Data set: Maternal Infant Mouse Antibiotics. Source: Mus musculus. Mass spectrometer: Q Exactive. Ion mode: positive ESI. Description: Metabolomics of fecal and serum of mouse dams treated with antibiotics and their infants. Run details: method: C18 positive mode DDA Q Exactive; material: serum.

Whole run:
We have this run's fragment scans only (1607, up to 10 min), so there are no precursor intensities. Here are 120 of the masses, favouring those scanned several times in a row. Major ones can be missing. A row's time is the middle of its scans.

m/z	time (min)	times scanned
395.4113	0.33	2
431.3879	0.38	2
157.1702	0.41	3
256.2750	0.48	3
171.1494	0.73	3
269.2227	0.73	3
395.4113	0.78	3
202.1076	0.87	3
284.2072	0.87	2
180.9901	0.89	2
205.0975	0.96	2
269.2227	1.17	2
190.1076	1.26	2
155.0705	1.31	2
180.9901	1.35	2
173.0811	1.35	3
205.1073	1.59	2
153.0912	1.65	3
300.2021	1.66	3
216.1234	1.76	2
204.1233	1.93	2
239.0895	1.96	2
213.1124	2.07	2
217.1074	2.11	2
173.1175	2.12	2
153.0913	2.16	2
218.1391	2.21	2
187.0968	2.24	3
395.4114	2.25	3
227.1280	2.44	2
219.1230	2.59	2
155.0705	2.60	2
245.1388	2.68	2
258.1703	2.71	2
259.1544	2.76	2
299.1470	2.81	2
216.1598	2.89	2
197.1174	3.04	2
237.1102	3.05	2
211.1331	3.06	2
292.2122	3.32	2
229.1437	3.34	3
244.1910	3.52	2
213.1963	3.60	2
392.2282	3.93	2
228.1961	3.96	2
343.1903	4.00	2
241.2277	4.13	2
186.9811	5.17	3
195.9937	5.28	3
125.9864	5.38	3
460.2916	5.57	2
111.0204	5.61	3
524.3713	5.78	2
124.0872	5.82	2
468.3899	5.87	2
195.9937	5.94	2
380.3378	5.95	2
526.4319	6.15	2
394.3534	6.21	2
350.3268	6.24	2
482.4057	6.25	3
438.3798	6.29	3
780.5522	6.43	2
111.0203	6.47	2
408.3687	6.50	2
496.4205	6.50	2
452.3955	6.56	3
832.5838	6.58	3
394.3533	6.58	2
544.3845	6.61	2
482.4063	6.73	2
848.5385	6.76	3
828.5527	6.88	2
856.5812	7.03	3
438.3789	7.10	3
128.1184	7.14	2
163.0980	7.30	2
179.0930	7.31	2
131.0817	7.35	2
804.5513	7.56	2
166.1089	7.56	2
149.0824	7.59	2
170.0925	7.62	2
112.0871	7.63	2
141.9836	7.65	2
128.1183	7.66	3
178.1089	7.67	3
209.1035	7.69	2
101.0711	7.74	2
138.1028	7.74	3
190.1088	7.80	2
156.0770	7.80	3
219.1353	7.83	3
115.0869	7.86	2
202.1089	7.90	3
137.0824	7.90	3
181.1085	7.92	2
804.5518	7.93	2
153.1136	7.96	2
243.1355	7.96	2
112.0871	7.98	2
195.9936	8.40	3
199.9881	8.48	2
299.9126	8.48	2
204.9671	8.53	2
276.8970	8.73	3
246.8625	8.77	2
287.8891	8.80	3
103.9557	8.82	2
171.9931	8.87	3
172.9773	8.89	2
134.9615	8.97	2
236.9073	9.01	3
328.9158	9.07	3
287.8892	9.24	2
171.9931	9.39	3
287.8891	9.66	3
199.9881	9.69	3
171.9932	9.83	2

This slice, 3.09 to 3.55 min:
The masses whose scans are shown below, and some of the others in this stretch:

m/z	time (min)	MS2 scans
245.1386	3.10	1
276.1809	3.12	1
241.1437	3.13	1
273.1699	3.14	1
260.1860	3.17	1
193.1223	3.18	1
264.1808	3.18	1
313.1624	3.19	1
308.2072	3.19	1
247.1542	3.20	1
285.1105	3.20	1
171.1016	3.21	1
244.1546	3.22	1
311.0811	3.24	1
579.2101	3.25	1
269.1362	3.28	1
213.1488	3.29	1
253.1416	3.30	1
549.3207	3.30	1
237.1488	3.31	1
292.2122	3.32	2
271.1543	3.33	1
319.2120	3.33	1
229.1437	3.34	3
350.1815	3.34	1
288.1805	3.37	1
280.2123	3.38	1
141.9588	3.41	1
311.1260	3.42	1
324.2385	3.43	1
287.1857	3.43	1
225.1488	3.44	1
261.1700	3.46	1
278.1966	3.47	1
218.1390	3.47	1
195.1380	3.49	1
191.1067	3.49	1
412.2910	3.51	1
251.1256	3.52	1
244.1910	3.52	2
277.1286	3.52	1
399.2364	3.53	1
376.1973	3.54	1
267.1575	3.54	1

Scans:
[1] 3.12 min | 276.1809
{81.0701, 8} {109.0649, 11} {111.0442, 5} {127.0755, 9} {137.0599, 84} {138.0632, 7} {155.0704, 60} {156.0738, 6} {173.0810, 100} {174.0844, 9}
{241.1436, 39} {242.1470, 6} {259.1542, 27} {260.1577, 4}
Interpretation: Composition C13H26NO5+; not identified further.
Peak formulas, by exact mass: 259.1542 = C13H23O5+; 241.1436 = C13H21O4+; 173.0810 = C8H13O4+; 137.0599 = C8H9O2+; 127.0755 = C7H11O2+; 111.0442 = C6H7O2+; 109.0649 = C7H9O+; 81.0701 = C6H9+

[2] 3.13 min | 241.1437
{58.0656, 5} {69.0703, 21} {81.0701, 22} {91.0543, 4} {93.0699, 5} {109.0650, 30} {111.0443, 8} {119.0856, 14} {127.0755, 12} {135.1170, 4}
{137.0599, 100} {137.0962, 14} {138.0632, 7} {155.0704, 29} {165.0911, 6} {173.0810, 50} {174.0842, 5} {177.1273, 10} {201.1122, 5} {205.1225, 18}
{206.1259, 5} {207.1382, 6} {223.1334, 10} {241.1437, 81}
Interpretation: Composition C13H21O4+; not identified further.
Peak formulas, by exact mass: 241.1437 = C13H21O4+ (precursor); 223.1334 = C13H19O3+; 205.1225 = C13H17O2+; 201.1122 = C10H17O4+; 177.1273 = C12H17O+; 173.0810 = C8H13O4+; 165.0911 = C10H13O2+; 155.0704 = C8H11O3+; 137.0962 = C9H13O+; 137.0599 = C8H9O2+; 135.1170 = C10H15+; 127.0755 = C7H11O2+; 119.0856 = C9H11+; 111.0443 = C6H7O2+; 109.0650 = C7H9O+; 93.0699 = C7H9+; 91.0543 = C7H7+; 81.0701 = C6H9+; 69.0703 = C5H9+

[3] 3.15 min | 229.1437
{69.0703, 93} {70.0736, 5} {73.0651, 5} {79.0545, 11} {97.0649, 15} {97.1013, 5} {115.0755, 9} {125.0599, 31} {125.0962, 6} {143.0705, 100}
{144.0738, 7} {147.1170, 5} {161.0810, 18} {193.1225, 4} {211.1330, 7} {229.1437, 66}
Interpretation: Composition C12H21O4+; not identified further.
Peak formulas, by exact mass: 229.1437 = C12H21O4+ (precursor); 211.1330 = C12H19O3+; 193.1225 = C12H17O2+; 161.0810 = C7H13O4+; 147.1170 = C11H15+; 143.0705 = C7H11O3+; 125.0962 = C8H13O+; 125.0599 = C7H9O2+; 115.0755 = C6H11O2+; 97.1013 = C7H13+; 97.0649 = C6H9O+; 79.0545 = C6H7+; 73.0651 = C4H9O+; 69.0703 = C5H9+

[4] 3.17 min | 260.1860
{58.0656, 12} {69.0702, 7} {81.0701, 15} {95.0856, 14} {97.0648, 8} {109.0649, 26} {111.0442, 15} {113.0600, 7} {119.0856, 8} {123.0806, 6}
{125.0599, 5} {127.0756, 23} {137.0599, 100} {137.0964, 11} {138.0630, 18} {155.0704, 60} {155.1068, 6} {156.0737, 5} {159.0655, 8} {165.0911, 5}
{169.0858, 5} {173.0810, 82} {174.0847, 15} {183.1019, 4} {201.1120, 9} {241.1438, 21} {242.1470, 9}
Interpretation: Likely formula C13H22O4 ([M+NH4]+, ion C13H26NO4+).
Peak formulas, by exact mass: 201.1120 = C10H17O4+; 183.1019 = C10H15O3+; 173.0810 = C8H13O4+; 165.0911 = C10H13O2+; 159.0655 = C7H11O4+; 155.1068 = C9H15O2+; 137.0964 = C9H13O+; 137.0599 = C8H9O2+; 127.0756 = C7H11O2+; 125.0599 = C7H9O2+; 123.0806 = C8H11O+; 119.0856 = C9H11+; 113.0600 = C6H9O2+; 111.0442 = C6H7O2+; 109.0649 = C7H9O+; 97.0648 = C6H9O+; 95.0856 = C7H11+; 81.0701 = C6H9+; 69.0702 = C5H9+

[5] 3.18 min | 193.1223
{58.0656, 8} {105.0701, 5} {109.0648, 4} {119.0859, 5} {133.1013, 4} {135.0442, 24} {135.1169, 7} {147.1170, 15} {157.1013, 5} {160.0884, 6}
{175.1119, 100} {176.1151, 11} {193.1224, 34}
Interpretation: Composition C12H17O2+; not identified further.
Peak formulas, by exact mass: 193.1224 = C12H17O2+ (precursor); 175.1119 = C12H15O+; 157.1013 = C12H13+; 147.1170 = C11H15+; 135.1169 = C10H15+; 135.0442 = C8H7O2+; 133.1013 = C10H13+; 119.0859 = C9H11+; 109.0648 = C7H9O+; 105.0701 = C8H9+

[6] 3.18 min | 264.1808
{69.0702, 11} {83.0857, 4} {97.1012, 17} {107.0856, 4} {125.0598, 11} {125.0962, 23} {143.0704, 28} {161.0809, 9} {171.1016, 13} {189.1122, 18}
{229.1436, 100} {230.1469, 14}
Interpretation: [M+NH4]+ of C12H22O5; a weak lead is 9-(3-hydroxypropoxy)-9-oxononanoic acid, O=C(O)CCCCCCCC(=O)OCCCO or something close to it.
Chance of each structure for C12H22O5 [M+NH4]+: 9-(3-hydroxypropoxy)-9-oxononanoic acid, O=C(O)CCCCCCCC(=O)OCCCO (0.31); 9-(2-hydroxypropoxy)-9-oxononanoic acid, CC(O)COC(=O)CCCCCCCC(=O)O (0.19); none of these (0.50)
Peak formulas, by exact mass: 229.1436 = C12H21O4+; 189.1122 = C9H17O4+; 171.1016 = C9H15O3+; 161.0809 = C7H13O4+; 143.0704 = C7H11O3+; 125.0962 = C8H13O+; 125.0598 = C7H9O2+; 107.0856 = C8H11+; 97.1012 = C7H13+; 83.0857 = C6H11+; 69.0702 = C5H9+

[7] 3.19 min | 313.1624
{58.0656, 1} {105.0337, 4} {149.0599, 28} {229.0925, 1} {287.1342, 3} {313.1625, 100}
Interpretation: Likely formula C14H26O6 ([M+Na]+, ion C14H26NaO6+). This ion alone may not settle the call.
Peak formulas, by exact mass: 313.1625 = C14H26NaO6+ (precursor); 149.0599 = C9H9O2+; 105.0337 = C7H5O+

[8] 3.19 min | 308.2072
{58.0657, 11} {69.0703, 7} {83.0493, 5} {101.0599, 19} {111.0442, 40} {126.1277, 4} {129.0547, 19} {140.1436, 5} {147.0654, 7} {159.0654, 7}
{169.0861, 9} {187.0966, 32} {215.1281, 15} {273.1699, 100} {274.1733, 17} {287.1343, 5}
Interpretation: Comes out with scan 7, and the two masses fit one molecule, C14H26O6, as [M+Na]+ there and [M+NH4]+ here. The ion is then C14H30NO6+.
Peak formulas, by exact mass: 273.1699 = C14H25O5+; 215.1281 = C11H19O4+; 169.0861 = C9H13O3+; 159.0654 = C7H11O4+; 147.0654 = C6H11O4+; 129.0547 = C6H9O3+; 111.0442 = C6H7O2+; 101.0599 = C5H9O2+; 83.0493 = C5H7O+; 69.0703 = C5H9+

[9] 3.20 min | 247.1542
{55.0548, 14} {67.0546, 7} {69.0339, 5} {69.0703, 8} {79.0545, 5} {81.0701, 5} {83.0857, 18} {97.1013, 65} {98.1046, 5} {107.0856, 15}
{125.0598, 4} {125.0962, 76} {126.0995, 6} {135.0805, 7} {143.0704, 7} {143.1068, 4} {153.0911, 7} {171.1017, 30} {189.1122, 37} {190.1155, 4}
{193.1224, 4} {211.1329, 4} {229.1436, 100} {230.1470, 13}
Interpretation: Comes out with scan 6, and the two masses fit one molecule, C12H22O5, as [M+NH4]+ there and [M+H]+ here. The ion is then C12H23O5+.
Peak formulas, by exact mass: 229.1436 = C12H21O4+; 211.1329 = C12H19O3+; 193.1224 = C12H17O2+; 171.1017 = C9H15O3+; 153.0911 = C9H13O2+; 143.1068 = C8H15O2+; 135.0805 = C9H11O+; 125.0962 = C8H13O+; 107.0856 = C8H11+; 97.1013 = C7H13+; 83.0857 = C6H11+; 81.0701 = C6H9+; 79.0545 = C6H7+; 69.0703 = C5H9+; 67.0546 = C5H7+; 55.0548 = C4H7+

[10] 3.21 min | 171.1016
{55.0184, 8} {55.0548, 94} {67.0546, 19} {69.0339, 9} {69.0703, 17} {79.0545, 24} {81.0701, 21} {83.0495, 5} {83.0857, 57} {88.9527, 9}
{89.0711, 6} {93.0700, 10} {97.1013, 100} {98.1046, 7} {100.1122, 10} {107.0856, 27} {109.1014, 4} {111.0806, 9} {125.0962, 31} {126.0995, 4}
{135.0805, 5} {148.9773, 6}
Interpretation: Composition C9H15O3+; not identified further.
Peak formulas, by exact mass: 135.0805 = C9H11O+; 125.0962 = C8H13O+; 111.0806 = C7H11O+; 109.1014 = C8H13+; 107.0856 = C8H11+; 97.1013 = C7H13+; 93.0700 = C7H9+; 83.0857 = C6H11+; 83.0495 = C5H7O+; 81.0701 = C6H9+; 79.0545 = C6H7+; 69.0703 = C5H9+; 69.0339 = C4H5O+; 67.0546 = C5H7+; 55.0548 = C4H7+; 55.0184 = C3H3O+

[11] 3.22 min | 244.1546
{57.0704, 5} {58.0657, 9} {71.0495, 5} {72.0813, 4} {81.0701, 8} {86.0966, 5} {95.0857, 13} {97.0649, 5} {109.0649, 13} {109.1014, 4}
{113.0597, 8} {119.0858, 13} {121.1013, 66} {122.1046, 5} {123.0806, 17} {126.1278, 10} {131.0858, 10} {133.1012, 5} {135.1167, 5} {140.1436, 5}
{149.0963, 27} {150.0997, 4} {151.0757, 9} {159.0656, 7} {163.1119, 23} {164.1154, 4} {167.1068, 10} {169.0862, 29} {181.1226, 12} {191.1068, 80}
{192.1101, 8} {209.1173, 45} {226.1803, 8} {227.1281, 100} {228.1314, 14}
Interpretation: Composition C12H22NO4+; not identified further.
Peak formulas, by exact mass: 227.1281 = C12H19O4+; 209.1173 = C12H17O3+; 191.1068 = C12H15O2+; 181.1226 = C11H17O2+; 169.0862 = C9H13O3+; 167.1068 = C10H15O2+; 163.1119 = C11H15O+; 159.0656 = C7H11O4+; 151.0757 = C9H11O2+; 149.0963 = C10H13O+; 135.1167 = C10H15+; 133.1012 = C10H13+; 131.0858 = C10H11+; 123.0806 = C8H11O+; 121.1013 = C9H13+; 119.0858 = C9H11+; 113.0597 = C6H9O2+; 109.1014 = C8H13+; 109.0649 = C7H9O+; 97.0649 = C6H9O+; 95.0857 = C7H11+; 81.0701 = C6H9+; 71.0495 = C4H7O+; 57.0704 = C4H9+

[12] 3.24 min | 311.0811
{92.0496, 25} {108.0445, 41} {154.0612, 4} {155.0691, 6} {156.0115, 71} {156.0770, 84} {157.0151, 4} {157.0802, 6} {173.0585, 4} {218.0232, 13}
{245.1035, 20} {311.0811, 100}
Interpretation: Sulfadimethoxine, C12H14N4O4S, [M+H]+, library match (level 2). SMILES O(C)c1cc(NS(=O)(=O)c2ccc(N)cc2)nc(OC)n1 Alternative with the same formula: Sulfadoxine (COc1ncnc(NS(=O)(=O)c2ccc(N)cc2)c1OC). Class: Benzenoids > Benzene and substituted derivatives.
Peak formulas, by exact mass: 311.0811 = C12H15N4O4S+ (precursor); 245.1035 = C12H13N4O2+; 218.0232 = C6H8N3O4S+; 156.0770 = C6H10N3O2+; 156.0115 = C6H6NO2S+; 154.0612 = C6H8N3O2+; 108.0445 = C6H6NO+; 92.0496 = C6H6N+

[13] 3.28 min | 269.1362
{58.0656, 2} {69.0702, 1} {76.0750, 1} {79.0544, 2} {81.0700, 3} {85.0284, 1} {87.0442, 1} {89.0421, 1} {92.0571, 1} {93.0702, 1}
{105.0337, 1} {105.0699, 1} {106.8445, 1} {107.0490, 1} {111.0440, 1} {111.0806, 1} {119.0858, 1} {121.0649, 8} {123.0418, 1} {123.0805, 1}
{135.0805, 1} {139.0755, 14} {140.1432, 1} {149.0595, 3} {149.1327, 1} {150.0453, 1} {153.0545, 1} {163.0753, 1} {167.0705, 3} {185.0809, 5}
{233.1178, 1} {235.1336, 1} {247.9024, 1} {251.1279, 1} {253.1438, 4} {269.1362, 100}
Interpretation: Likely formula C12H22O5 ([M+Na]+, ion C12H22NaO5+). This ion alone may not settle the call.
Peak formulas, by exact mass: 269.1362 = C12H22NaO5+ (precursor); 185.0809 = C9H13O4+; 167.0705 = C9H11O3+; 163.0753 = C10H11O2+; 149.1327 = C11H17+; 149.0595 = C9H9O2+; 139.0755 = C8H11O2+; 135.0805 = C9H11O+; 123.0805 = C8H11O+; 123.0418 = C5H8NaO2+; 121.0649 = C8H9O+; 119.0858 = C9H11+; 111.0806 = C7H11O+; 111.0440 = C6H7O2+; 107.0490 = C7H7O+; 105.0699 = C8H9+; 105.0337 = C7H5O+; 93.0702 = C7H9+; 87.0442 = C4H7O2+; 85.0284 = C4H5O2+; 81.0700 = C6H9+; 79.0544 = C6H7+; 69.0702 = C5H9+

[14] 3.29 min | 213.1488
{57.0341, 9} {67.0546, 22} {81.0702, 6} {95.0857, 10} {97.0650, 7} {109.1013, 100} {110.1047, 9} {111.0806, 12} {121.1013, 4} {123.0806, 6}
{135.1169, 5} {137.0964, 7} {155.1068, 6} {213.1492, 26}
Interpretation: Level 3: related to FA 9:2, with +C3H6O (+58.0419 Da). That gives C12H20O3 ([M+H]+). The scaffold is a hypothesis.
Peak formulas, by exact mass: 213.1492 = C12H21O3+ (precursor); 155.1068 = C9H15O2+; 137.0964 = C9H13O+; 111.0806 = C7H11O+; 109.1013 = C8H13+; 97.0650 = C6H9O+; 95.0857 = C7H11+; 81.0702 = C6H9+; 67.0546 = C5H7+; 57.0341 = C3H5O+

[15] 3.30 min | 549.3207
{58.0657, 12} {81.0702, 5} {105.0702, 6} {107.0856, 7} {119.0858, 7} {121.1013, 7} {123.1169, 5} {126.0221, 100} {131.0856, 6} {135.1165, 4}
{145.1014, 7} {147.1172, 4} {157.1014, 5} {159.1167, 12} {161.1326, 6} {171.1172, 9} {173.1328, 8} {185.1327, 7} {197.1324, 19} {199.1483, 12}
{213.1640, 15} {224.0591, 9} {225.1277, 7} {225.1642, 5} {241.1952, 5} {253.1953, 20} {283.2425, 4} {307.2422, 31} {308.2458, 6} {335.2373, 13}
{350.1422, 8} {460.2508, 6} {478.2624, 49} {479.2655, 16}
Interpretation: Likely formula C26H45NO8S ([M+NH4]+, ion C26H49N2O8S+). Class: Steroids and steroid derivatives.
Chance of each structure for C26H45NO8S [M+NH4]+: CC(CC(O)C(=O)NCCS(=O)(=O)O)C1CCC2C3C(O)CC4CC(O)CCC4(C)C3CC(O)C12C (0.11); CC(CC(O)C(=O)NCCS(=O)(=O)O)C1CC(O)C2C3C(O)CC4CC(O)CCC4(C)C3CCC12C (0.03); none of these (0.86)
Peak formulas, by exact mass: 478.2624 = C26H40NO5S+; 283.2425 = C21H31+; 253.1953 = C19H25+; 241.1952 = C18H25+; 225.1642 = C17H21+; 224.0591 = C7H14NO5S+; 213.1640 = C16H21+; 199.1483 = C15H19+; 197.1324 = C15H17+; 185.1327 = C14H17+; 173.1328 = C13H17+; 171.1172 = C13H15+; 161.1326 = C12H17+; 159.1167 = C12H15+; 157.1014 = C12H13+; 147.1172 = C11H15+; 145.1014 = C11H13+; 135.1165 = C10H15+; 131.0856 = C10H11+; 126.0221 = C2H8NO3S+; 123.1169 = C9H15+; 121.1013 = C9H13+; 119.0858 = C9H11+; 107.0856 = C8H11+; 105.0702 = C8H9+; 81.0702 = C6H9+; 58.0657 = C3H8N+

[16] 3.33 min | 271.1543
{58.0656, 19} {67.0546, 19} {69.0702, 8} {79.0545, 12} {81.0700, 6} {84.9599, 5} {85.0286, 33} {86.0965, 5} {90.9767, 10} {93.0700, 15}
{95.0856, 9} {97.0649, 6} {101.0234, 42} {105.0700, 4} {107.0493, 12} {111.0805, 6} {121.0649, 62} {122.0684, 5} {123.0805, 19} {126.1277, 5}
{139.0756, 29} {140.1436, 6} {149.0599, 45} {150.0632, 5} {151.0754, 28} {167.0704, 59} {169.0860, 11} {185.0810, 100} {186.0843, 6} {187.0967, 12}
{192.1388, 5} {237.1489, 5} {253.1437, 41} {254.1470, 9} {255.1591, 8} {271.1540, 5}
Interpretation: Ion formula probably C14H23O5+.
Peak formulas, by exact mass: 271.1540 = C14H23O5+ (precursor); 253.1437 = C14H21O4+; 187.0967 = C9H15O4+; 185.0810 = C9H13O4+; 169.0860 = C9H13O3+; 167.0704 = C9H11O3+; 151.0754 = C9H11O2+; 149.0599 = C9H9O2+; 139.0756 = C8H11O2+; 123.0805 = C8H11O+; 121.0649 = C8H9O+; 111.0805 = C7H11O+; 107.0493 = C7H7O+; 105.0700 = C8H9+; 101.0234 = C4H5O3+; 97.0649 = C6H9O+; 95.0856 = C7H11+; 93.0700 = C7H9+; 85.0286 = C4H5O2+; 81.0700 = C6H9+; 79.0545 = C6H7+; 69.0702 = C5H9+; 67.0546 = C5H7+

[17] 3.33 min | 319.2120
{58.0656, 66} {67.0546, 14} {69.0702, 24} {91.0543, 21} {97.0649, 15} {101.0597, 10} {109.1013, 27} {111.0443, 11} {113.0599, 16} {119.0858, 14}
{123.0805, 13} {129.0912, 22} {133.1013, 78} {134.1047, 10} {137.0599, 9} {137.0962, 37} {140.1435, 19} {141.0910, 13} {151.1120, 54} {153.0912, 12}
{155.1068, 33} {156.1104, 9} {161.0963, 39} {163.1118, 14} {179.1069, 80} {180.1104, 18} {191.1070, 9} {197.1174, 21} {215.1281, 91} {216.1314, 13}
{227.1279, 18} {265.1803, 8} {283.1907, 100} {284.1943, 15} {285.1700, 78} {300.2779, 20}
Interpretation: Likely formula C16H30O6 ([M+H]+, ion C16H31O6+).
Peak formulas, by exact mass: 285.1700 = C15H25O5+; 283.1907 = C16H27O4+; 265.1803 = C16H25O3+; 215.1281 = C11H19O4+; 163.1118 = C11H15O+; 161.0963 = C11H13O+; 155.1068 = C9H15O2+; 153.0912 = C9H13O2+; 151.1120 = C10H15O+; 141.0910 = C8H13O2+; 137.0962 = C9H13O+; 137.0599 = C8H9O2+; 133.1013 = C10H13+; 129.0912 = C7H13O2+; 123.0805 = C8H11O+; 119.0858 = C9H11+; 113.0599 = C6H9O2+; 111.0443 = C6H7O2+; 109.1013 = C8H13+; 101.0597 = C5H9O2+; 97.0649 = C6H9O+; 91.0543 = C7H7+; 69.0702 = C5H9+; 67.0546 = C5H7+

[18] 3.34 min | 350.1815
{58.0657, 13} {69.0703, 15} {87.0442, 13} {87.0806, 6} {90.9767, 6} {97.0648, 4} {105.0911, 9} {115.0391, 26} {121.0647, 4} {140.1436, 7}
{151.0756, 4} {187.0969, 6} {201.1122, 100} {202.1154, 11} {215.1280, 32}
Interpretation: Likely formula C15H24O8 ([M+NH4]+, ion C15H28NO8+).
Chance of each structure for C15H24O8 [M+NH4]+: CC(C)(COC(=O)CCCC(=O)O)COC(=O)CCCC(=O)O (in silico) (0.09); COC(=O)CCC(=O)OCC(C)(C)COC(=O)CCC(=O)OC (in silico) (0.04); none of these (0.87)
Peak formulas, by exact mass: 215.1280 = C11H19O4+; 201.1122 = C10H17O4+; 187.0969 = C9H15O4+; 151.0756 = C9H11O2+; 121.0647 = C8H9O+; 115.0391 = C5H7O3+; 105.0911 = C5H13O2+; 97.0648 = C6H9O+; 87.0806 = C5H11O+; 87.0442 = C4H7O2+; 69.0703 = C5H9+

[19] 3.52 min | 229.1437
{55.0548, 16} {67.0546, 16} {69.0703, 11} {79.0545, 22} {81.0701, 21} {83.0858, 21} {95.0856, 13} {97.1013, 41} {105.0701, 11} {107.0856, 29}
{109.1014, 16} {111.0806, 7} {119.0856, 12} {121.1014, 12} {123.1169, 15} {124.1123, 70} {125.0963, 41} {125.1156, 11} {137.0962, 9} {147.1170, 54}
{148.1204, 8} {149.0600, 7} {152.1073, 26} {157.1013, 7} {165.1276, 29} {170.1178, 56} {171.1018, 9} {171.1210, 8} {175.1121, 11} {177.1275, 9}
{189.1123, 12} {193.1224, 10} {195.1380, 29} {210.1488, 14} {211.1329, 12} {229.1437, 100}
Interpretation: Likely formula C12H20O4 ([M+H]+, ion C12H21O4+).
Peak formulas, by exact mass: 229.1437 = C12H21O4+ (precursor); 211.1329 = C12H19O3+; 193.1224 = C12H17O2+; 189.1123 = C9H17O4+; 175.1121 = C12H15O+; 171.1018 = C9H15O3+; 165.1276 = C11H17O+; 157.1013 = C12H13+; 149.0600 = C9H9O2+; 147.1170 = C11H15+; 137.0962 = C9H13O+; 125.0963 = C8H13O+; 123.1169 = C9H15+; 121.1014 = C9H13+; 119.0856 = C9H11+; 111.0806 = C7H11O+; 109.1014 = C8H13+; 107.0856 = C8H11+; 105.0701 = C8H9+; 97.1013 = C7H13+; 95.0856 = C7H11+; 83.0858 = C6H11+; 81.0701 = C6H9+; 79.0545 = C6H7+; 69.0703 = C5H9+; 67.0546 = C5H7+; 55.0548 = C4H7+

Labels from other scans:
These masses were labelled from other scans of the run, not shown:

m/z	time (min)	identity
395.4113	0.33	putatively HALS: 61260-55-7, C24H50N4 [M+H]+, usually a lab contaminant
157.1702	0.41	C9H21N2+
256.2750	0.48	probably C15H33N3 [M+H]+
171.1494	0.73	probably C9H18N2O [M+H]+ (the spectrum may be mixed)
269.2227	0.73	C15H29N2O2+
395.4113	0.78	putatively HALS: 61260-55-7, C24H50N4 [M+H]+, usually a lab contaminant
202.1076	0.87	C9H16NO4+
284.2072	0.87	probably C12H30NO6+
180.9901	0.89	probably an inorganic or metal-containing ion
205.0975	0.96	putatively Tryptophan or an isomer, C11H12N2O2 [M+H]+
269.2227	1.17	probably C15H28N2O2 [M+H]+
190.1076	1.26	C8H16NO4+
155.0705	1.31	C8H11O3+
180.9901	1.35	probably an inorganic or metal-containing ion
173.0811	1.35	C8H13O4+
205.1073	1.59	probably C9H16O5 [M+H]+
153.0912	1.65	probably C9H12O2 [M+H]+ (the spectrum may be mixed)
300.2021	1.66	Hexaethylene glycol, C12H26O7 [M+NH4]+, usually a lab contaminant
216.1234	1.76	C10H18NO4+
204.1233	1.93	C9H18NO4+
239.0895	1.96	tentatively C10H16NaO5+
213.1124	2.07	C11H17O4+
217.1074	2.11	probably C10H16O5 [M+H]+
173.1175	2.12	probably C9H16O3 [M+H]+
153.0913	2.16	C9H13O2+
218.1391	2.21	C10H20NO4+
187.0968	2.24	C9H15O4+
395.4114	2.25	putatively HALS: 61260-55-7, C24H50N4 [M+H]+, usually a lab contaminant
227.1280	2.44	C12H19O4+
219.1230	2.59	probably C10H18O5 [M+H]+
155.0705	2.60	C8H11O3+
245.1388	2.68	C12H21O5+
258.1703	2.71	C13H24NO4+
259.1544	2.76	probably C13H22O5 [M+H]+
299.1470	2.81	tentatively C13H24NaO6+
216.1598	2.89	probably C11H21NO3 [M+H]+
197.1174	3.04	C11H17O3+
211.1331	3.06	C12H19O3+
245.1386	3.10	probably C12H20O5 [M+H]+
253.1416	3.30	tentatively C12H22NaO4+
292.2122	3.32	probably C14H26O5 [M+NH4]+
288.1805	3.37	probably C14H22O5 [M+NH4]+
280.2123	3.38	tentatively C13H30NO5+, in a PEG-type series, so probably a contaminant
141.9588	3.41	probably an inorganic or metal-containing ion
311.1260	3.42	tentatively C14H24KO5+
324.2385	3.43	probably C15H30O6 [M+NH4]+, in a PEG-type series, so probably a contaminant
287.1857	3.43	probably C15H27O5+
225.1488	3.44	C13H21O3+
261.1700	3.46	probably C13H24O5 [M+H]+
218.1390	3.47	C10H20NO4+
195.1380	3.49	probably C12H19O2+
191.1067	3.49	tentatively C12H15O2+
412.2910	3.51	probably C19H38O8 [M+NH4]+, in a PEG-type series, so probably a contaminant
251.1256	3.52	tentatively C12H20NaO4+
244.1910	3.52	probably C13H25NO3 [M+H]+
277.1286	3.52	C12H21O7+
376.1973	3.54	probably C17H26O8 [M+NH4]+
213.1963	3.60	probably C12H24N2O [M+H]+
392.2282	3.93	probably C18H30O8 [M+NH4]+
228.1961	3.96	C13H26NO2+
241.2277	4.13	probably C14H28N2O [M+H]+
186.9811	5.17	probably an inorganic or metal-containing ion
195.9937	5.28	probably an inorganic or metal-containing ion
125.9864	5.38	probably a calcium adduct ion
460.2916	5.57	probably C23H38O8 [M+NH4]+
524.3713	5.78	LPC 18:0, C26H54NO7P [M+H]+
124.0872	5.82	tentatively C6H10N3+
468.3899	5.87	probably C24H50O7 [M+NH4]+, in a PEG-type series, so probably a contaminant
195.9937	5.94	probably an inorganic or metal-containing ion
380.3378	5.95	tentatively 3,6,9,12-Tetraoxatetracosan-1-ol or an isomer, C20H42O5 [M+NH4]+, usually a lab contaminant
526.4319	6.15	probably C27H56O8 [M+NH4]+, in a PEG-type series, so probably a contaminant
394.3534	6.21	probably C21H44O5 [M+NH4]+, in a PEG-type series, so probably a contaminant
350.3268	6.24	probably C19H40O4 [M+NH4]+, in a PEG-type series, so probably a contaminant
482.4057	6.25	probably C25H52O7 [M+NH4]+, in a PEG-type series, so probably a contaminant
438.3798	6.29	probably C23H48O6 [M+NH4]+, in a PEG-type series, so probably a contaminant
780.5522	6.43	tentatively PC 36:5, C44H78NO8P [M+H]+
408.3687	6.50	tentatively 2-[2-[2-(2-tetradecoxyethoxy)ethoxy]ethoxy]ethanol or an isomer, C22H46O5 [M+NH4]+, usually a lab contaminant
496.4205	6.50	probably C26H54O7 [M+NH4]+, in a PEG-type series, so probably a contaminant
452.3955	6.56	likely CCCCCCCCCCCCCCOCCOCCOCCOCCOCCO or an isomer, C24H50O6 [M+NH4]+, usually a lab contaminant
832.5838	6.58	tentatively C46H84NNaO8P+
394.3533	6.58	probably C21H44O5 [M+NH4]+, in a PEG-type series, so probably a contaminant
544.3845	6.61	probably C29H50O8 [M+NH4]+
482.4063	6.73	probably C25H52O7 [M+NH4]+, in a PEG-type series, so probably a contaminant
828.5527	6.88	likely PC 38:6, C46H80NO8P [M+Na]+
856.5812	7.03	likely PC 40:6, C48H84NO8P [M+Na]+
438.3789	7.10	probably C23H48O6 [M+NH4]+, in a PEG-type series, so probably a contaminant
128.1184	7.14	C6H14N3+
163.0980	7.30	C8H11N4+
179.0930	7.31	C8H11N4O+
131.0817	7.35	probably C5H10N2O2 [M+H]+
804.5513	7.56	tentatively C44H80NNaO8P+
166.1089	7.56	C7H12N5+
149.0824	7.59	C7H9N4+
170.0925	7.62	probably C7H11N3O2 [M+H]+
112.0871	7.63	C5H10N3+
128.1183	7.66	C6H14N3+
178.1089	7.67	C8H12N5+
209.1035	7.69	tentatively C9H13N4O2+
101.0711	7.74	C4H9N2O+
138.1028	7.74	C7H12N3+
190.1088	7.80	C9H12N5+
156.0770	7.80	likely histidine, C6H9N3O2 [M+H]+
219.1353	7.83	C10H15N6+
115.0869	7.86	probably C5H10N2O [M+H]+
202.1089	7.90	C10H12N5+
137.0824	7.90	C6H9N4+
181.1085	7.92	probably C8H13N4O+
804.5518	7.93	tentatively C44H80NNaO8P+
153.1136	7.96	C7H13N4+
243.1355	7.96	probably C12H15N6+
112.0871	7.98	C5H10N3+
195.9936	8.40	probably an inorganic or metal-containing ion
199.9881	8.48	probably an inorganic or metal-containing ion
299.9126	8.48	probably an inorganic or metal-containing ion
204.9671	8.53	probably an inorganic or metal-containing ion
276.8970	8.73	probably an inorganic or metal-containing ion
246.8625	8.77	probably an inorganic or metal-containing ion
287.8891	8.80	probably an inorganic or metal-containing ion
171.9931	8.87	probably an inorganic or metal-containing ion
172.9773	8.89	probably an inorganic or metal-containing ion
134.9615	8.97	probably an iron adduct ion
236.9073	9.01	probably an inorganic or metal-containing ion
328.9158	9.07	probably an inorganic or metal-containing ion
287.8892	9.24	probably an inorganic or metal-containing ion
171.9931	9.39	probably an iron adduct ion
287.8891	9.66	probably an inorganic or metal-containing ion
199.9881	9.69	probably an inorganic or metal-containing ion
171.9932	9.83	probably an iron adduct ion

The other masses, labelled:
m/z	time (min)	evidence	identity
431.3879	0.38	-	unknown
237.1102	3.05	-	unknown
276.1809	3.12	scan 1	C13H26NO5+
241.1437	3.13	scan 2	C13H21O4+
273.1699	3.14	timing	probably [M+H-H2O]+ of the molecule that gives 308.2072 (C14H26O6)
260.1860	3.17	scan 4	probably C13H22O4 [M+NH4]+
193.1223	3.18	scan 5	C12H17O2+
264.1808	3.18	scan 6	tentatively 9-(3-hydroxypropoxy)-9-oxononanoic acid or an isomer, C12H22O5 [M+NH4]+, usually a lab contaminant
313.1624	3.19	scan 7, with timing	probably [M+Na]+ of the molecule that gives 308.2072 (C14H26O6)
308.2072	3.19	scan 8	probably C14H26O6 [M+NH4]+
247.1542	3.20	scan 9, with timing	probably [M+H]+ of the molecule that gives 264.1808 (tentatively 9-(3-hydroxypropoxy)-9-oxononanoic acid or an isomer), usually a lab contaminant
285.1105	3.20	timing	probably [M+K]+ of the molecule that gives 264.1808 (tentatively 9-(3-hydroxypropoxy)-9-oxononanoic acid or an isomer), usually a lab contaminant
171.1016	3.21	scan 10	C9H15O3+
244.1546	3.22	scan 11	C12H22NO4+
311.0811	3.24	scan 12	putatively Sulfadimethoxine or an isomer, C12H14N4O4S [M+H]+, often an added standard
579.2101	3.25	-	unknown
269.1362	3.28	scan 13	probably C12H22O5 [M+Na]+
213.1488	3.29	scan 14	probably C12H20O3 [M+H]+
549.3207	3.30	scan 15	probably C26H45NO8S [M+NH4]+
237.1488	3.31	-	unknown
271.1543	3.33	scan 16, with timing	probably [M+H]+ of the molecule that gives 288.1805 (C14H22O5)
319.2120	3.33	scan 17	probably C16H30O6 [M+H]+
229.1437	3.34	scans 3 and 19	probably C12H20O4 [M+H]+
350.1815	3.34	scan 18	probably C15H24O8 [M+NH4]+
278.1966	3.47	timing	probably [M+NH4]+ of the molecule that gives 261.1700 (C13H24O5)
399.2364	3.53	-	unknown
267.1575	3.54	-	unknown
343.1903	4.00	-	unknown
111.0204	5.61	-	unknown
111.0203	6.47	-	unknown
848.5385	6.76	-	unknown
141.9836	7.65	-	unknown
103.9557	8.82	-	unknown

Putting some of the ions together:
- At 3.18 min, 3 masses probably come from one molecule, tentatively 9-(3-hydroxypropoxy)-9-oxononanoic acid or an isomer (C12H22O5), usually a lab contaminant: 264.1808 [M+NH4]+, 247.1542 [M+H]+ and 285.1105 [M+K]+.
- At 3.19 min, 3 masses probably come from one molecule, C14H26O6: 308.2072 [M+NH4]+, 313.1624 [M+Na]+ and 273.1699 [M+H-H2O]+.
- At 3.37 min, 2 masses probably come from one molecule, C14H22O5: 288.1805 [M+NH4]+ and 271.1543 [M+H]+.
- At 3.46 min, 2 masses probably come from one molecule, C13H24O5: 261.1700 [M+H]+ and 278.1966 [M+NH4]+.